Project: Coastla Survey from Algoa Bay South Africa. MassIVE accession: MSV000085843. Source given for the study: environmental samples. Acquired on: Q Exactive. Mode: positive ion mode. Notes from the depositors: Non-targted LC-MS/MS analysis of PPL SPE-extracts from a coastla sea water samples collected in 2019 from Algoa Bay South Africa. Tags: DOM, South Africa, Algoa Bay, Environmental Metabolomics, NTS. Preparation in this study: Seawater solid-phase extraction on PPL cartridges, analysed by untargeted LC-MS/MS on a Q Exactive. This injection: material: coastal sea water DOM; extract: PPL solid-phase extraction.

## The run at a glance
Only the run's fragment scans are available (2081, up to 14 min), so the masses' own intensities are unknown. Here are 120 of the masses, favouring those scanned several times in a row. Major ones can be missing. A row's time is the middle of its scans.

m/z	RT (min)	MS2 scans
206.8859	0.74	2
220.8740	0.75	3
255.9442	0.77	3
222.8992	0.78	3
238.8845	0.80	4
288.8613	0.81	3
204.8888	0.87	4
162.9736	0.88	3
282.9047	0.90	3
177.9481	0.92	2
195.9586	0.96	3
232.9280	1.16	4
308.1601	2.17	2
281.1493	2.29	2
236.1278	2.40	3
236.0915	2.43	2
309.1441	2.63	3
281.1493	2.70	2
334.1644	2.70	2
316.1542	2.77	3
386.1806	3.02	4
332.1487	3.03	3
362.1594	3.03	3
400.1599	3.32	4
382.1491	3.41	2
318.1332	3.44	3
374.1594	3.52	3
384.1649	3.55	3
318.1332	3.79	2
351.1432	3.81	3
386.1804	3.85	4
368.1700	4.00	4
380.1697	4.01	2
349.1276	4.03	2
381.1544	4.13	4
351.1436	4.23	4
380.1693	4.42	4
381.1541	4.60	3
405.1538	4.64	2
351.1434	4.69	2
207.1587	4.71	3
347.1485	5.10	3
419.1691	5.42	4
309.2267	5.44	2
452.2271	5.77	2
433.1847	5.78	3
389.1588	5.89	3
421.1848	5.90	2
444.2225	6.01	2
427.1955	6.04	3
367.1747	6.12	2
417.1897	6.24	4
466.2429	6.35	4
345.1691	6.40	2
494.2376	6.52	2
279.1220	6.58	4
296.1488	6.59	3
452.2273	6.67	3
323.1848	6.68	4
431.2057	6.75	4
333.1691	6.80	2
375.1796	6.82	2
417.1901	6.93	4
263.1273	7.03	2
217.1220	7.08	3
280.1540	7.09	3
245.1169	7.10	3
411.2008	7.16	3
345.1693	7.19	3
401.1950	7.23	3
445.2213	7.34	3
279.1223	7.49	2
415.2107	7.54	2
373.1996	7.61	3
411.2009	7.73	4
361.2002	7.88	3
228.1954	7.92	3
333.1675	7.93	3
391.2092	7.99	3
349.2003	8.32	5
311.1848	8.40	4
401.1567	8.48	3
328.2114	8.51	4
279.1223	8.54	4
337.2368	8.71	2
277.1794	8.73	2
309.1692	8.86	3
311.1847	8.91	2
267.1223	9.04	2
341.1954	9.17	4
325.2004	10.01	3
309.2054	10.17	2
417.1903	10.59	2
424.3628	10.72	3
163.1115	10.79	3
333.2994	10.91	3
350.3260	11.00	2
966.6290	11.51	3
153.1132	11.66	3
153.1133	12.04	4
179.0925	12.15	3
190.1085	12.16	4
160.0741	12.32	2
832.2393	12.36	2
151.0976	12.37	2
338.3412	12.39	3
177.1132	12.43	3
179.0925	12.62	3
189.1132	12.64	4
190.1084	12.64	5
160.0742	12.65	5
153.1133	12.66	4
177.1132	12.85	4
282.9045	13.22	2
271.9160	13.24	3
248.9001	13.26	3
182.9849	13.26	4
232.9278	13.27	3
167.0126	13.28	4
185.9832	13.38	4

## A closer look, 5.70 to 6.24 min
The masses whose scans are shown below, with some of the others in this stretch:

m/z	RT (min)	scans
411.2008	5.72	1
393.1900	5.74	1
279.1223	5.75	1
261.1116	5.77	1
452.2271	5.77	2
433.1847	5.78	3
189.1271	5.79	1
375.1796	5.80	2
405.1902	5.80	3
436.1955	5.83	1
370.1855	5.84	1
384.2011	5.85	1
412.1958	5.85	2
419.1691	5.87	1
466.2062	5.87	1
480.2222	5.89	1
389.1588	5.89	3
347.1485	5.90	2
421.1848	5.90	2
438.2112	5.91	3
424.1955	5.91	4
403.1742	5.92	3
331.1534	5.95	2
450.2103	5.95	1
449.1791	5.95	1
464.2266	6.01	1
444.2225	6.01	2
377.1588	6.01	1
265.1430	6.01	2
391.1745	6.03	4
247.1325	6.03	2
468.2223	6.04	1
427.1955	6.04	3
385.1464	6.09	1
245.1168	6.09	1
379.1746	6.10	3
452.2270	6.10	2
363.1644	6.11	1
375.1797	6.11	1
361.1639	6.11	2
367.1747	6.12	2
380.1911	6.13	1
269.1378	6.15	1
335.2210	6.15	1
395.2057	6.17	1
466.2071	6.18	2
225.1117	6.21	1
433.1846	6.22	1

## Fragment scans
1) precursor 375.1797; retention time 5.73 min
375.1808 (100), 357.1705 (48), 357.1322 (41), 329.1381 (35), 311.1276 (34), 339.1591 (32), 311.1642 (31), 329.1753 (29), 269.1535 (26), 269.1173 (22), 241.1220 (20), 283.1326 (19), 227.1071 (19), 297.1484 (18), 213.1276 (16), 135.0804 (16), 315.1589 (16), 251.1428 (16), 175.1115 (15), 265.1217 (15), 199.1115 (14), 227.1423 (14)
Ion formula C21H27O6+; adduct and structure open.
Peak assignments:
- 175.1115: C12H15O+
- 199.1115: C14H15O+
- 213.1276: C15H17O+
- 227.1071: C15H15O2+
- 241.1220: C16H17O2+
- 251.1428: C18H19O+
- 269.1173: C17H17O3+
- 269.1535: C18H21O2+
- 283.1326: C18H19O3+ (C3H8O3 lost)
- 297.1484: C19H21O3+ (C2H6O3 lost)
- 311.1276: C19H19O4+
- 311.1642: C20H23O3+ (CH2O2 + H2O lost)
- 315.1589: C19H23O4+ (C2H4O2 lost)
- 329.1381: C19H21O5+ (C2H6O lost)
- 329.1753: C20H25O4+ (CH2O2 lost)
- 339.1591: C21H23O4+ (2 H2O lost)
- 357.1705: C21H25O5+ (H2O lost)
- 375.1808: C21H27O6+ (precursor)

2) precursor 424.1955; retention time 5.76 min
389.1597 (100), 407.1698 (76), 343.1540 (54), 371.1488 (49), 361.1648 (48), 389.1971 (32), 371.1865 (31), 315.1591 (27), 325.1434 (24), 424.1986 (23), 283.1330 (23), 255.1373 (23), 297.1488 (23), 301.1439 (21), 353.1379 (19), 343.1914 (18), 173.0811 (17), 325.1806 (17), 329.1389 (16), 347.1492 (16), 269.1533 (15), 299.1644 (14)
Likely formula C21H26O8 ([M+NH4]+, ion C21H30NO8+).
Peak assignments:
- 173.0811: C8H13O4+
- 269.1533: C18H21O2+
- 283.1330: C18H19O3+
- 297.1488: C19H21O3+
- 299.1644: C19H23O3+
- 301.1439: C18H21O4+
- 315.1591: C19H23O4+
- 325.1434: C20H21O4+
- 329.1389: C19H21O5+
- 343.1540: C20H23O5+
- 347.1492: C19H23O6+ (C2H7NO2 lost)
- 361.1648: C20H25O6+ (CH5NO2 lost)
- 371.1488: C21H23O6+ (2 H2O + NH3 lost)
- 389.1597: C21H25O7+ (H2O + NH3 lost)
- 407.1698: C21H27O8+ (NH3 lost)
- 424.1986: C21H30NO8+ (precursor)

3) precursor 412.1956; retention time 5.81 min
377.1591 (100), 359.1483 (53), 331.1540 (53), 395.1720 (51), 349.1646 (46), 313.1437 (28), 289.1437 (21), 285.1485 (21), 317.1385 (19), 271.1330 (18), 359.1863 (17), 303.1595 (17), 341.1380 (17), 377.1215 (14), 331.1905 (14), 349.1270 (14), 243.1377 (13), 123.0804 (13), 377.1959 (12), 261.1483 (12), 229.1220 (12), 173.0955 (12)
Likely formula C20H26O8 ([M+NH4]+, ion C20H30NO8+).
Peak assignments:
- 123.0804: C8H11O+
- 173.0955: C12H13O+
- 229.1220: C15H17O2+
- 243.1377: C16H19O2+
- 261.1483: C16H21O3+
- 271.1330: C17H19O3+
- 285.1485: C18H21O3+
- 289.1437: C17H21O4+
- 303.1595: C18H23O4+
- 313.1437: C19H21O4+
- 317.1385: C18H21O5+
- 331.1540: C19H23O5+
- 341.1380: C20H21O5+
- 349.1646: C19H25O6+ (CH5NO2 lost)
- 377.1591: C20H25O7+ (H2O + NH3 lost)
- 395.1720: C20H27O8+ (NH3 lost)

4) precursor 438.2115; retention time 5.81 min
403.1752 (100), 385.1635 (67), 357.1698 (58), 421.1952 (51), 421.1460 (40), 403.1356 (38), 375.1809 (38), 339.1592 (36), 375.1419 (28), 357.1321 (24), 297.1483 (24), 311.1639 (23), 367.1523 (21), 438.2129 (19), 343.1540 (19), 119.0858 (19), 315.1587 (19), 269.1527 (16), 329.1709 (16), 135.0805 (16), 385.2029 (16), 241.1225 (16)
Likely formula C22H28O8 ([M+NH4]+, ion C22H32NO8+).
Peak assignments:
- 119.0858: C9H11+
- 241.1225: C16H17O2+
- 297.1483: C19H21O3+
- 311.1639: C20H23O3+
- 339.1592: C21H23O4+
- 343.1540: C20H23O5+
- 357.1698: C21H25O5+
- 375.1809: C21H27O6+ (CH5NO2 lost)
- 403.1752: C22H27O7+ (H2O + NH3 lost)
- 438.2129: C22H32NO8+ (precursor)

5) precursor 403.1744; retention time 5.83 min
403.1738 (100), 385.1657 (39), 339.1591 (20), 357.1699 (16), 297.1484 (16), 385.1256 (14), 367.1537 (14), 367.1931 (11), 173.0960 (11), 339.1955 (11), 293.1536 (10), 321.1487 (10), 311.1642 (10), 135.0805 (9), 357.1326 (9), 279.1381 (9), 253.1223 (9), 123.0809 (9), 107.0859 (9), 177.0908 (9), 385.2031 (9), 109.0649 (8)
Ion formula C22H27O7+; adduct and structure open.
Peak assignments:
- 107.0859: C8H11+
- 109.0649: C7H9O+
- 123.0809: C8H11O+
- 173.0960: C12H13O+
- 177.0908: C11H13O2+
- 253.1223: C17H17O2+
- 279.1381: C19H19O2+
- 293.1536: C20H21O2+
- 297.1484: C19H21O3+
- 311.1642: C20H23O3+ (C2H4O4 lost)
- 321.1487: C21H21O3+
- 339.1591: C21H23O4+ (CH2O2 + H2O lost)
- 357.1699: C21H25O5+ (CH2O2 lost)
- 367.1537: C22H23O5+ (2 H2O lost)
- 385.1657: C22H25O6+ (H2O lost)
- 403.1738: C22H27O7+ (precursor)

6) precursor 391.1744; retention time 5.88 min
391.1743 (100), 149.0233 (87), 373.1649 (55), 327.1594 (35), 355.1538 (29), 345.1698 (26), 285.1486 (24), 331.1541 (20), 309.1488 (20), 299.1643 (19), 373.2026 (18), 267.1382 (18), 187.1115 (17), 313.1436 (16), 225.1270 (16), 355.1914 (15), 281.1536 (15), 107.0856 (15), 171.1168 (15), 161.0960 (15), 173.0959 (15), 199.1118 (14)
Ion formula C21H27O7+; adduct and structure open.
Peak assignments:
- 107.0856: C8H11+
- 149.0233: C8H5O3+
- 161.0960: C11H13O+
- 171.1168: C13H15+
- 173.0959: C12H13O+
- 187.1115: C13H15O+
- 199.1118: C14H15O+
- 225.1270: C16H17O+
- 267.1382: C18H19O2+
- 281.1536: C19H21O2+
- 285.1486: C18H21O3+
- 299.1643: C19H23O3+ (C2H4O4 lost)
- 309.1488: C20H21O3+
- 313.1436: C19H21O4+ (C2H6O3 lost)
- 327.1594: C20H23O4+ (CH2O2 + H2O lost)
- 331.1541: C19H23O5+ (C2H4O2 lost)
- 345.1698: C20H25O5+ (CH2O2 lost)
- 355.1538: C21H23O5+ (2 H2O lost)
- 373.1649: C21H25O6+ (H2O lost)
- 391.1743: C21H27O7+ (precursor)

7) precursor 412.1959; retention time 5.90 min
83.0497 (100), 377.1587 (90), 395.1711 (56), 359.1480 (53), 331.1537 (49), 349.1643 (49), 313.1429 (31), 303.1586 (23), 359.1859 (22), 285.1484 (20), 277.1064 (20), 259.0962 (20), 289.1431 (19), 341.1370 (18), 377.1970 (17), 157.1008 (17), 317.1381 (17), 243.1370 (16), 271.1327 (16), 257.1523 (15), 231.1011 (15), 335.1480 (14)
Likely formula C20H26O8 ([M+NH4]+, ion C20H30NO8+).
Peak assignments:
- 83.0497: C5H7O+
- 157.1008: C12H13+
- 231.1011: C14H15O3+
- 271.1327: C17H19O3+
- 285.1484: C18H21O3+
- 289.1431: C17H21O4+
- 317.1381: C18H21O5+
- 331.1537: C19H23O5+
- 349.1643: C19H25O6+ (CH5NO2 lost)
- 395.1711: C20H27O8+ (NH3 lost)

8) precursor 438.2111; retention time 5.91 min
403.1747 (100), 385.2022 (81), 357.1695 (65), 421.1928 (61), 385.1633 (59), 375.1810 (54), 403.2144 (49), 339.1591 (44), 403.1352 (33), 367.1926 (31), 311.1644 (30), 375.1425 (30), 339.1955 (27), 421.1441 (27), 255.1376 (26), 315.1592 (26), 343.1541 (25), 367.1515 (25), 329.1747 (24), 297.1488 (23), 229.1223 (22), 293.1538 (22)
Likely formula C22H28O8 ([M+NH4]+, ion C22H32NO8+). This scan alone may not settle the call.
Peak assignments:
- 229.1223: C15H17O2+
- 255.1376: C17H19O2+
- 293.1538: C20H21O2+
- 297.1488: C19H21O3+
- 311.1644: C20H23O3+
- 315.1592: C19H23O4+
- 329.1747: C20H25O4+
- 339.1591: C21H23O4+
- 343.1541: C20H23O5+
- 357.1695: C21H25O5+
- 375.1810: C21H27O6+ (CH5NO2 lost)

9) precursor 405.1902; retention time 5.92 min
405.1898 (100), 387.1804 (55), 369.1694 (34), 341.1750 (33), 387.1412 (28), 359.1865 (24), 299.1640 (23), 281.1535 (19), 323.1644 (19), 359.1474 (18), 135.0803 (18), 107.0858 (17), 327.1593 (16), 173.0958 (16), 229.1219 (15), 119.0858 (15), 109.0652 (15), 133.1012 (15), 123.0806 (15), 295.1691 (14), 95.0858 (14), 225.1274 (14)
Likely formula C22H28O7 ([M+H]+, ion C22H29O7+).
Peak assignments:
- 95.0858: C7H11+
- 107.0858: C8H11+
- 109.0652: C7H9O+
- 119.0858: C9H11+
- 123.0806: C8H11O+
- 133.1012: C10H13+
- 173.0958: C12H13O+
- 225.1274: C16H17O+
- 229.1219: C15H17O2+
- 281.1535: C19H21O2+
- 295.1691: C20H23O2+
- 299.1640: C19H23O3+
- 323.1644: C21H23O3+
- 327.1593: C20H23O4+ (C2H6O3 lost)
- 341.1750: C21H25O4+ (CH2O2 + H2O lost)
- 359.1865: C21H27O5+ (CH2O2 lost)
- 369.1694: C22H25O5+ (2 H2O lost)
- 387.1804: C22H27O6+ (H2O lost)
- 405.1898: C22H29O7+ (precursor)

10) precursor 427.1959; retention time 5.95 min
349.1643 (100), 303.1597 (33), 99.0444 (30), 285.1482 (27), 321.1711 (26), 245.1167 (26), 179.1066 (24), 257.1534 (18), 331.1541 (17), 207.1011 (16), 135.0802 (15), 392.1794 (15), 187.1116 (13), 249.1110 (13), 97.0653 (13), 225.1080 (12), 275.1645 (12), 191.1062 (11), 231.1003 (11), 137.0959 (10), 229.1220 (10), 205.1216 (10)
Likely formula C21H30O9 ([M+H]+, ion C21H31O9+).
Peak assignments:
- 97.0653: C6H9O+
- 99.0444: C5H7O2+
- 137.0959: C9H13O+
- 179.1066: C11H15O2+
- 187.1116: C13H15O+
- 191.1062: C12H15O2+
- 207.1011: C12H15O3+
- 229.1220: C15H17O2+
- 257.1534: C17H21O2+
- 275.1645: C17H23O3+
- 285.1482: C18H21O3+
- 303.1597: C18H23O4+
- 321.1711: C18H25O5+
- 331.1541: C19H23O5+
- 349.1643: C19H25O6+ (C2H6O3 lost)

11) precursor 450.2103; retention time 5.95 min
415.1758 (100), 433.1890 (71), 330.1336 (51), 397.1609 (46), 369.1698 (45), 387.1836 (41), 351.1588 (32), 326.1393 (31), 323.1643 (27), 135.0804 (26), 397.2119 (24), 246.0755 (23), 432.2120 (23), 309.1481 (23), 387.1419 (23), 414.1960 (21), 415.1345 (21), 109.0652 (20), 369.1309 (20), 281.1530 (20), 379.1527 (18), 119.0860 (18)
Ion formula probably C23H32NO8+.
Peak assignments:
- 109.0652: C7H9O+
- 119.0860: C9H11+
- 323.1643: C21H23O3+
- 330.1336: C18H20NO5+
- 351.1588: C22H23O4+
- 369.1698: C22H25O5+
- 415.1758: C23H27O7+ (H2O + NH3 lost)

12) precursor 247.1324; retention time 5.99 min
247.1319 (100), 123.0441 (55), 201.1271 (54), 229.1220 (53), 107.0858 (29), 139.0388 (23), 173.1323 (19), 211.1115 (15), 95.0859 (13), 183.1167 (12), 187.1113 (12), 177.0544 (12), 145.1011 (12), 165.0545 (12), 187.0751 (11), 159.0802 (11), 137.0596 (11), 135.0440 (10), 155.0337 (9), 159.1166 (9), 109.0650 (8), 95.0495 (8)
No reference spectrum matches. No confident formula. Losses from the precursor: H2O to 229.1220, 2 H2O to 211.1115, CH2O2 to 201.1271, C2H2O3 to 173.1323. By mass alone: 173.1323 C13H17+, 145.1011 C11H13+, 139.0388 C7H7O3+, 123.0441 C7H7O2+, 109.0650 C7H9O+, 107.0858 C8H11+, 95.0859 C7H11+, 95.0495 C6H7O+.

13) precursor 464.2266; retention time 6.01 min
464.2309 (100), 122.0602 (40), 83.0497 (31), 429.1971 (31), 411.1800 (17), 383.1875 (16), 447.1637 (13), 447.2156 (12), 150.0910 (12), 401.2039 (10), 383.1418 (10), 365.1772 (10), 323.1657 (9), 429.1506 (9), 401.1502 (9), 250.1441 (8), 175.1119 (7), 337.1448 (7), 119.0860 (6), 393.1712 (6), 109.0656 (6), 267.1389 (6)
Ion formula probably C24H34NO8+. This ion alone may not settle the call.
Peak assignments:
- 83.0497: C5H7O+
- 109.0656: C7H9O+
- 119.0860: C9H11+
- 150.0910: C9H12NO+
- 175.1119: C12H15O+
- 250.1441: C14H20NO3+
- 267.1389: C18H19O2+
- 323.1657: C21H23O3+
- 337.1448: C21H21O4+
- 393.1712: C24H25O5+
- 411.1800: C24H27O6+ (2 H2O + NH3 lost)
- 464.2309: C24H34NO8+ (precursor)

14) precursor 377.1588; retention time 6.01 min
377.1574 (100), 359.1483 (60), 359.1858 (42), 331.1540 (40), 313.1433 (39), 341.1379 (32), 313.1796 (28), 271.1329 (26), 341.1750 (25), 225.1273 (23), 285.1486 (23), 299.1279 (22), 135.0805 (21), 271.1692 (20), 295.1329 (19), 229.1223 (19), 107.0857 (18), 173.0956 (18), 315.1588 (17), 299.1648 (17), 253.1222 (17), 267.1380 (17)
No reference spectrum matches. No confident formula. Losses from the precursor: 2 H2O to 341.1379, CH2O2 to 331.1540, CH2O2 + H2O to 313.1433. By mass alone: 107.0857 C8H11+.

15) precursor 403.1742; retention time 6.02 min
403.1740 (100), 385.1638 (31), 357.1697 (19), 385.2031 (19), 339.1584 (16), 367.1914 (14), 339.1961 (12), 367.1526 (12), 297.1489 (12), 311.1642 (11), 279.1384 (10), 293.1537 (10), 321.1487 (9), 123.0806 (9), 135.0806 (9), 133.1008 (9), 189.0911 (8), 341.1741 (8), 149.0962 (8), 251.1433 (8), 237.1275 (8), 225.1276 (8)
Likely formula C22H26O7 ([M+H]+, ion C22H27O7+). This scan alone may not settle the call.
Peak assignments:
- 123.0806: C8H11O+
- 133.1008: C10H13+
- 149.0962: C10H13O+
- 189.0911: C12H13O2+
- 225.1276: C16H17O+
- 237.1275: C17H17O+
- 251.1433: C18H19O+
- 279.1384: C19H19O2+
- 293.1537: C20H21O2+
- 297.1489: C19H21O3+
- 311.1642: C20H23O3+ (C2H4O4 lost)
- 321.1487: C21H21O3+
- 357.1697: C21H25O5+ (CH2O2 lost)
- 403.1740: C22H27O7+ (precursor)

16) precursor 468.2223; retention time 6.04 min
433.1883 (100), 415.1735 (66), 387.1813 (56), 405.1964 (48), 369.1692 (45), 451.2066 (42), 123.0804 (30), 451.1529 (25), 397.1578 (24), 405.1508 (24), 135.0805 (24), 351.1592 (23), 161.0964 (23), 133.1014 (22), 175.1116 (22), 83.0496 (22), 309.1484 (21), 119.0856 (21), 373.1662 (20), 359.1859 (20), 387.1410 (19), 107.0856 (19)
Likely formula C23H30O9 ([M+NH4]+, ion C23H34NO9+). This scan alone may not settle the call.
Peak assignments:
- 83.0496: C5H7O+
- 107.0856: C8H11+
- 119.0856: C9H11+
- 123.0804: C8H11O+
- 133.1014: C10H13+
- 161.0964: C11H13O+
- 175.1116: C12H15O+
- 309.1484: C20H21O3+
- 351.1592: C22H23O4+
- 359.1859: C21H27O5+
- 373.1662: C21H25O6+
- 387.1813: C22H27O6+

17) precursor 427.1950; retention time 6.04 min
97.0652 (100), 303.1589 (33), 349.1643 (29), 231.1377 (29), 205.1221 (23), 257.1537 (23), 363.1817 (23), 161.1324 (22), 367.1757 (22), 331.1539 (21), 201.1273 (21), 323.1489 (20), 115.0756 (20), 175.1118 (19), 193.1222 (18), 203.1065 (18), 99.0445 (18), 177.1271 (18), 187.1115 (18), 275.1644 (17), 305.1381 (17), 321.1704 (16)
Likely formula C21H30O9 ([M+H]+, ion C21H31O9+).
Peak assignments:
- 97.0652: C6H9O+
- 99.0445: C5H7O2+
- 115.0756: C6H11O2+
- 161.1324: C12H17+
- 175.1118: C12H15O+
- 177.1271: C12H17O+
- 187.1115: C13H15O+
- 193.1222: C12H17O2+
- 201.1273: C14H17O+
- 203.1065: C13H15O2+
- 205.1221: C13H17O2+
- 231.1377: C15H19O2+
- 257.1537: C17H21O2+
- 275.1644: C17H23O3+
- 303.1589: C18H23O4+
- 305.1381: C17H21O5+
- 321.1704: C18H25O5+
- 323.1489: C17H23O6+
- 331.1539: C19H23O5+
- 349.1643: C19H25O6+ (C2H6O3 lost)
- 363.1817: C20H27O6+ (CH2O2 + H2O lost)
- 367.1757: C19H27O7+ (C2H4O2 lost)

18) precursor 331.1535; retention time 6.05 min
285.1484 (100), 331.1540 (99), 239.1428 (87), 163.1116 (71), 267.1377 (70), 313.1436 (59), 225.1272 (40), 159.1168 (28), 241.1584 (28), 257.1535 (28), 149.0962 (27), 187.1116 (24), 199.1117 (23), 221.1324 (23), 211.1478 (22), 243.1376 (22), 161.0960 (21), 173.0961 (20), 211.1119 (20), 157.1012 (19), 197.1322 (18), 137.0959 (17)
Likely formula C19H22O5 ([M+H]+, ion C19H23O5+).
Peak assignments:
- 137.0959: C9H13O+
- 149.0962: C10H13O+
- 157.1012: C12H13+
- 159.1168: C12H15+
- 161.0960: C11H13O+
- 163.1116: C11H15O+
- 173.0961: C12H13O+
- 187.1116: C13H15O+
- 197.1322: C15H17+
- 199.1117: C14H15O+
- 211.1119: C15H15O+
- 211.1478: C16H19+
- 221.1324: C17H17+
- 225.1272: C16H17O+
- 239.1428: C17H19O+ (C2H4O4 lost)
- 241.1584: C17H21O+ (C2H2O4 lost)
- 243.1376: C16H19O2+ (C3H4O3 lost)
- 257.1535: C17H21O2+ (C2H2O3 lost)
- 267.1377: C18H19O2+ (CH2O2 + H2O lost)
- 285.1484: C18H21O3+ (CH2O2 lost)
- 313.1436: C19H21O4+ (H2O lost)
- 331.1540: C19H23O5+ (precursor)

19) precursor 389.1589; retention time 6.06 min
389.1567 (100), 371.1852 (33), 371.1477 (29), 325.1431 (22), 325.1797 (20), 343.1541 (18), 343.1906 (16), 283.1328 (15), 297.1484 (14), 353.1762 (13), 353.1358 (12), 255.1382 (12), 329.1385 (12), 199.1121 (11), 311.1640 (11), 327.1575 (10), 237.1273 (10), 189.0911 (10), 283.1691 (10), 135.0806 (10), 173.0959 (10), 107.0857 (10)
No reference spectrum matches. No confident formula. Losses from the precursor: CH2O2 to 343.1541, C2H4O2 to 329.1385, CH2O2 + H2O to 325.1431. By mass alone: 107.0857 C8H11+.

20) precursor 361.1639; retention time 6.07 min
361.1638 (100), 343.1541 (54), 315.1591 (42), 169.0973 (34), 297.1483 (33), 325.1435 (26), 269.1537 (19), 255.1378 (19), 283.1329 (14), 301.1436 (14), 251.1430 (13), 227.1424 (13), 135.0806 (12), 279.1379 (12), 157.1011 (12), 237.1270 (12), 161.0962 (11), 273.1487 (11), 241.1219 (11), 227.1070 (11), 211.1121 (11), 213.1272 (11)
Likely formula C20H24O6 ([M+H]+, ion C20H25O6+).
Peak assignments:
- 157.1011: C12H13+
- 161.0962: C11H13O+
- 211.1121: C15H15O+
- 213.1272: C15H17O+
- 227.1070: C15H15O2+
- 237.1270: C17H17O+
- 241.1219: C16H17O2+
- 251.1430: C18H19O+
- 255.1378: C17H19O2+
- 269.1537: C18H21O2+ (C2H4O4 lost)
- 273.1487: C17H21O3+ (C3H4O3 lost)
- 279.1379: C19H19O2+
- 283.1329: C18H19O3+ (C2H6O3 lost)
- 297.1483: C19H21O3+ (CH2O2 + H2O lost)
- 301.1436: C18H21O4+ (C2H4O2 lost)
- 315.1591: C19H23O4+ (CH2O2 lost)
- 325.1435: C20H21O4+ (2 H2O lost)
- 343.1541: C20H23O5+ (H2O lost)
- 361.1638: C20H25O6+ (precursor)

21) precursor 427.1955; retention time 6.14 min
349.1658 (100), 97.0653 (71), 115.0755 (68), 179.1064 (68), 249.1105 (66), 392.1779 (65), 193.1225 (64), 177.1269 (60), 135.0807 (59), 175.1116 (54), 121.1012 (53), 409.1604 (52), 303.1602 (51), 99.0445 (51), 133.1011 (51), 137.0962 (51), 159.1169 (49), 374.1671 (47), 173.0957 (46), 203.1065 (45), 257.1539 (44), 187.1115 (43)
Likely formula C21H30O9 ([M+H]+, ion C21H31O9+).
Peak assignments:
- 97.0653: C6H9O+
- 99.0445: C5H7O2+
- 115.0755: C6H11O2+
- 121.1012: C9H13+
- 133.1011: C10H13+
- 137.0962: C9H13O+
- 159.1169: C12H15+
- 173.0957: C12H13O+
- 175.1116: C12H15O+
- 177.1269: C12H17O+
- 179.1064: C11H15O2+
- 187.1115: C13H15O+
- 193.1225: C12H17O2+
- 203.1065: C13H15O2+
- 257.1539: C17H21O2+
- 303.1602: C18H23O4+
- 349.1658: C19H25O6+ (C2H6O3 lost)

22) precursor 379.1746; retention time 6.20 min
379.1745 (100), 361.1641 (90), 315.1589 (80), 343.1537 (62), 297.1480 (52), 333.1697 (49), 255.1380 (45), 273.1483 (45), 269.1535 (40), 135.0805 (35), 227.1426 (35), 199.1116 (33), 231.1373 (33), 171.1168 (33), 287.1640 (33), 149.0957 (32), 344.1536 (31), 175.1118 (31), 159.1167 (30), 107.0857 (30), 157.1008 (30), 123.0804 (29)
Likely formula C20H26O7 ([M+H]+, ion C20H27O7+).
Peak assignments:
- 107.0857: C8H11+
- 123.0804: C8H11O+
- 149.0957: C10H13O+
- 157.1008: C12H13+
- 159.1167: C12H15+
- 171.1168: C13H15+
- 175.1118: C12H15O+
- 199.1116: C14H15O+
- 227.1426: C16H19O+
- 255.1380: C17H19O2+
- 269.1535: C18H21O2+
- 273.1483: C17H21O3+
- 287.1640: C18H23O3+ (C2H4O4 lost)
- 315.1589: C19H23O4+ (CH2O2 + H2O lost)
- 333.1697: C19H25O5+ (CH2O2 lost)
- 343.1537: C20H23O5+ (2 H2O lost)
- 379.1745: C20H27O7+ (precursor)

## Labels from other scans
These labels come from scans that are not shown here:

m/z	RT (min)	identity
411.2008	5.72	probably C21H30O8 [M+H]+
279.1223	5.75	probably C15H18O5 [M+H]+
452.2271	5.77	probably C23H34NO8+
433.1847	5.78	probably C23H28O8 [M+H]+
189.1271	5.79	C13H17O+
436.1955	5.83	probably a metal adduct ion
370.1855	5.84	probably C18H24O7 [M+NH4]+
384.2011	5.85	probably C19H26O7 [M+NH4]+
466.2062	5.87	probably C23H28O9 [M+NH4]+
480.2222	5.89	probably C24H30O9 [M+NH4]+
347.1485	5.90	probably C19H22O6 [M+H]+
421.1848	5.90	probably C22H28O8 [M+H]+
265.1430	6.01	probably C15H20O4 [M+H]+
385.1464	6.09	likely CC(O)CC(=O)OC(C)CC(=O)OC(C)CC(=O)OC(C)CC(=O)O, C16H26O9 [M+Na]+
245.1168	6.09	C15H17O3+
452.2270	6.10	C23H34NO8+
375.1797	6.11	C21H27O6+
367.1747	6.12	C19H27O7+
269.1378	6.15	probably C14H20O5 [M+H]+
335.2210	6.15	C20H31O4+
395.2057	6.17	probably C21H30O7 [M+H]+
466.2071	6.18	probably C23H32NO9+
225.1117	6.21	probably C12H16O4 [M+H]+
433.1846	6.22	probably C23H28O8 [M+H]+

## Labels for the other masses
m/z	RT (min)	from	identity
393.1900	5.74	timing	probably [M+H-H2O]+ of the molecule that gives 411.2008 (C21H30O8)
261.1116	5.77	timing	probably [M+H-H2O]+ of the molecule that gives 279.1223 (C15H18O5)
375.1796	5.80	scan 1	C21H27O6+
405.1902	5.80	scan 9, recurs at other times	probably C22H28O7 [M+H]+ (perhaps background, or a peak's tail)
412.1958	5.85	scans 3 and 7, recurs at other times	probably C20H26O8 [M+NH4]+ (perhaps background, or a peak's tail)
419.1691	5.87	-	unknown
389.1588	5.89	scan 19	unknown
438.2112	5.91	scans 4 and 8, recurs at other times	probably C22H28O8 [M+NH4]+ (perhaps background, or a peak's tail)
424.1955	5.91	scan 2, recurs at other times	probably C21H26O8 [M+NH4]+ (perhaps background, or a peak's tail)
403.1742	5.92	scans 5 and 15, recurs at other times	probably C22H26O7 [M+H]+ (perhaps background, or a peak's tail)
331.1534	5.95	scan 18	probably C19H22O5 [M+H]+
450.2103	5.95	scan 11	tentatively C23H32NO8+
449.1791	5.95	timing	probably [M+H]+ of the molecule that gives 466.2062 (C23H28O9)
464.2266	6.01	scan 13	tentatively C24H34NO8+
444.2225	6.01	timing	probably [M+NH4]+ of the molecule that gives 427.1955 (C21H30O9)
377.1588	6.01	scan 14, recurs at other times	unknown (perhaps background, or a peak's tail)
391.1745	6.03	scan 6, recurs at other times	C21H27O7+ (perhaps background, or a peak's tail)
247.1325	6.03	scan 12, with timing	probably [M+H-H2O]+ of the molecule that gives 265.1430 (C15H20O4)
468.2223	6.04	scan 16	probably C23H30O9 [M+NH4]+
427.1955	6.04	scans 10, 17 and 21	probably C21H30O9 [M+H]+
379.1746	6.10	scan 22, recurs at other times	probably C20H26O7 [M+H]+ (perhaps background, or a peak's tail)
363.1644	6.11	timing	probably [M+H]+ of the molecule that gives 385.1464 (C16H26O9)
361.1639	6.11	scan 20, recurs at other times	probably C20H24O6 [M+H]+ (perhaps background, or a peak's tail)
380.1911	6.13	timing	probably [M+NH4]+ of the molecule that gives 385.1464 (C16H26O9)

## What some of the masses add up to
- At 5.72 min, 2 masses probably come from one molecule, C21H30O8: 411.2008 [M+H]+ and 393.1900 [M+H-H2O]+.
- At 5.75 min, 2 masses probably come from one molecule, C15H18O5: 279.1223 [M+H]+ and 261.1116 [M+H-H2O]+.
- At 5.87 min, 2 masses probably come from one molecule, C23H28O9: 466.2062 [M+NH4]+ and 449.1791 [M+H]+.
- At 6.01 min, 2 masses probably come from one molecule, C15H20O4: 265.1430 [M+H]+ and 247.1325 [M+H-H2O]+.
- At 6.04 min, 2 masses probably come from one molecule, C21H30O9: 427.1955 [M+H]+ and 444.2225 [M+NH4]+.
- At 6.09 min, 3 masses probably come from one molecule, likely CC(O)CC(=O)OC(C)CC(=O)OC(C)CC(=O)OC(C)CC(=O)O (C16H26O9): 385.1464 [M+Na]+, 363.1644 [M+H]+ and 380.1911 [M+NH4]+.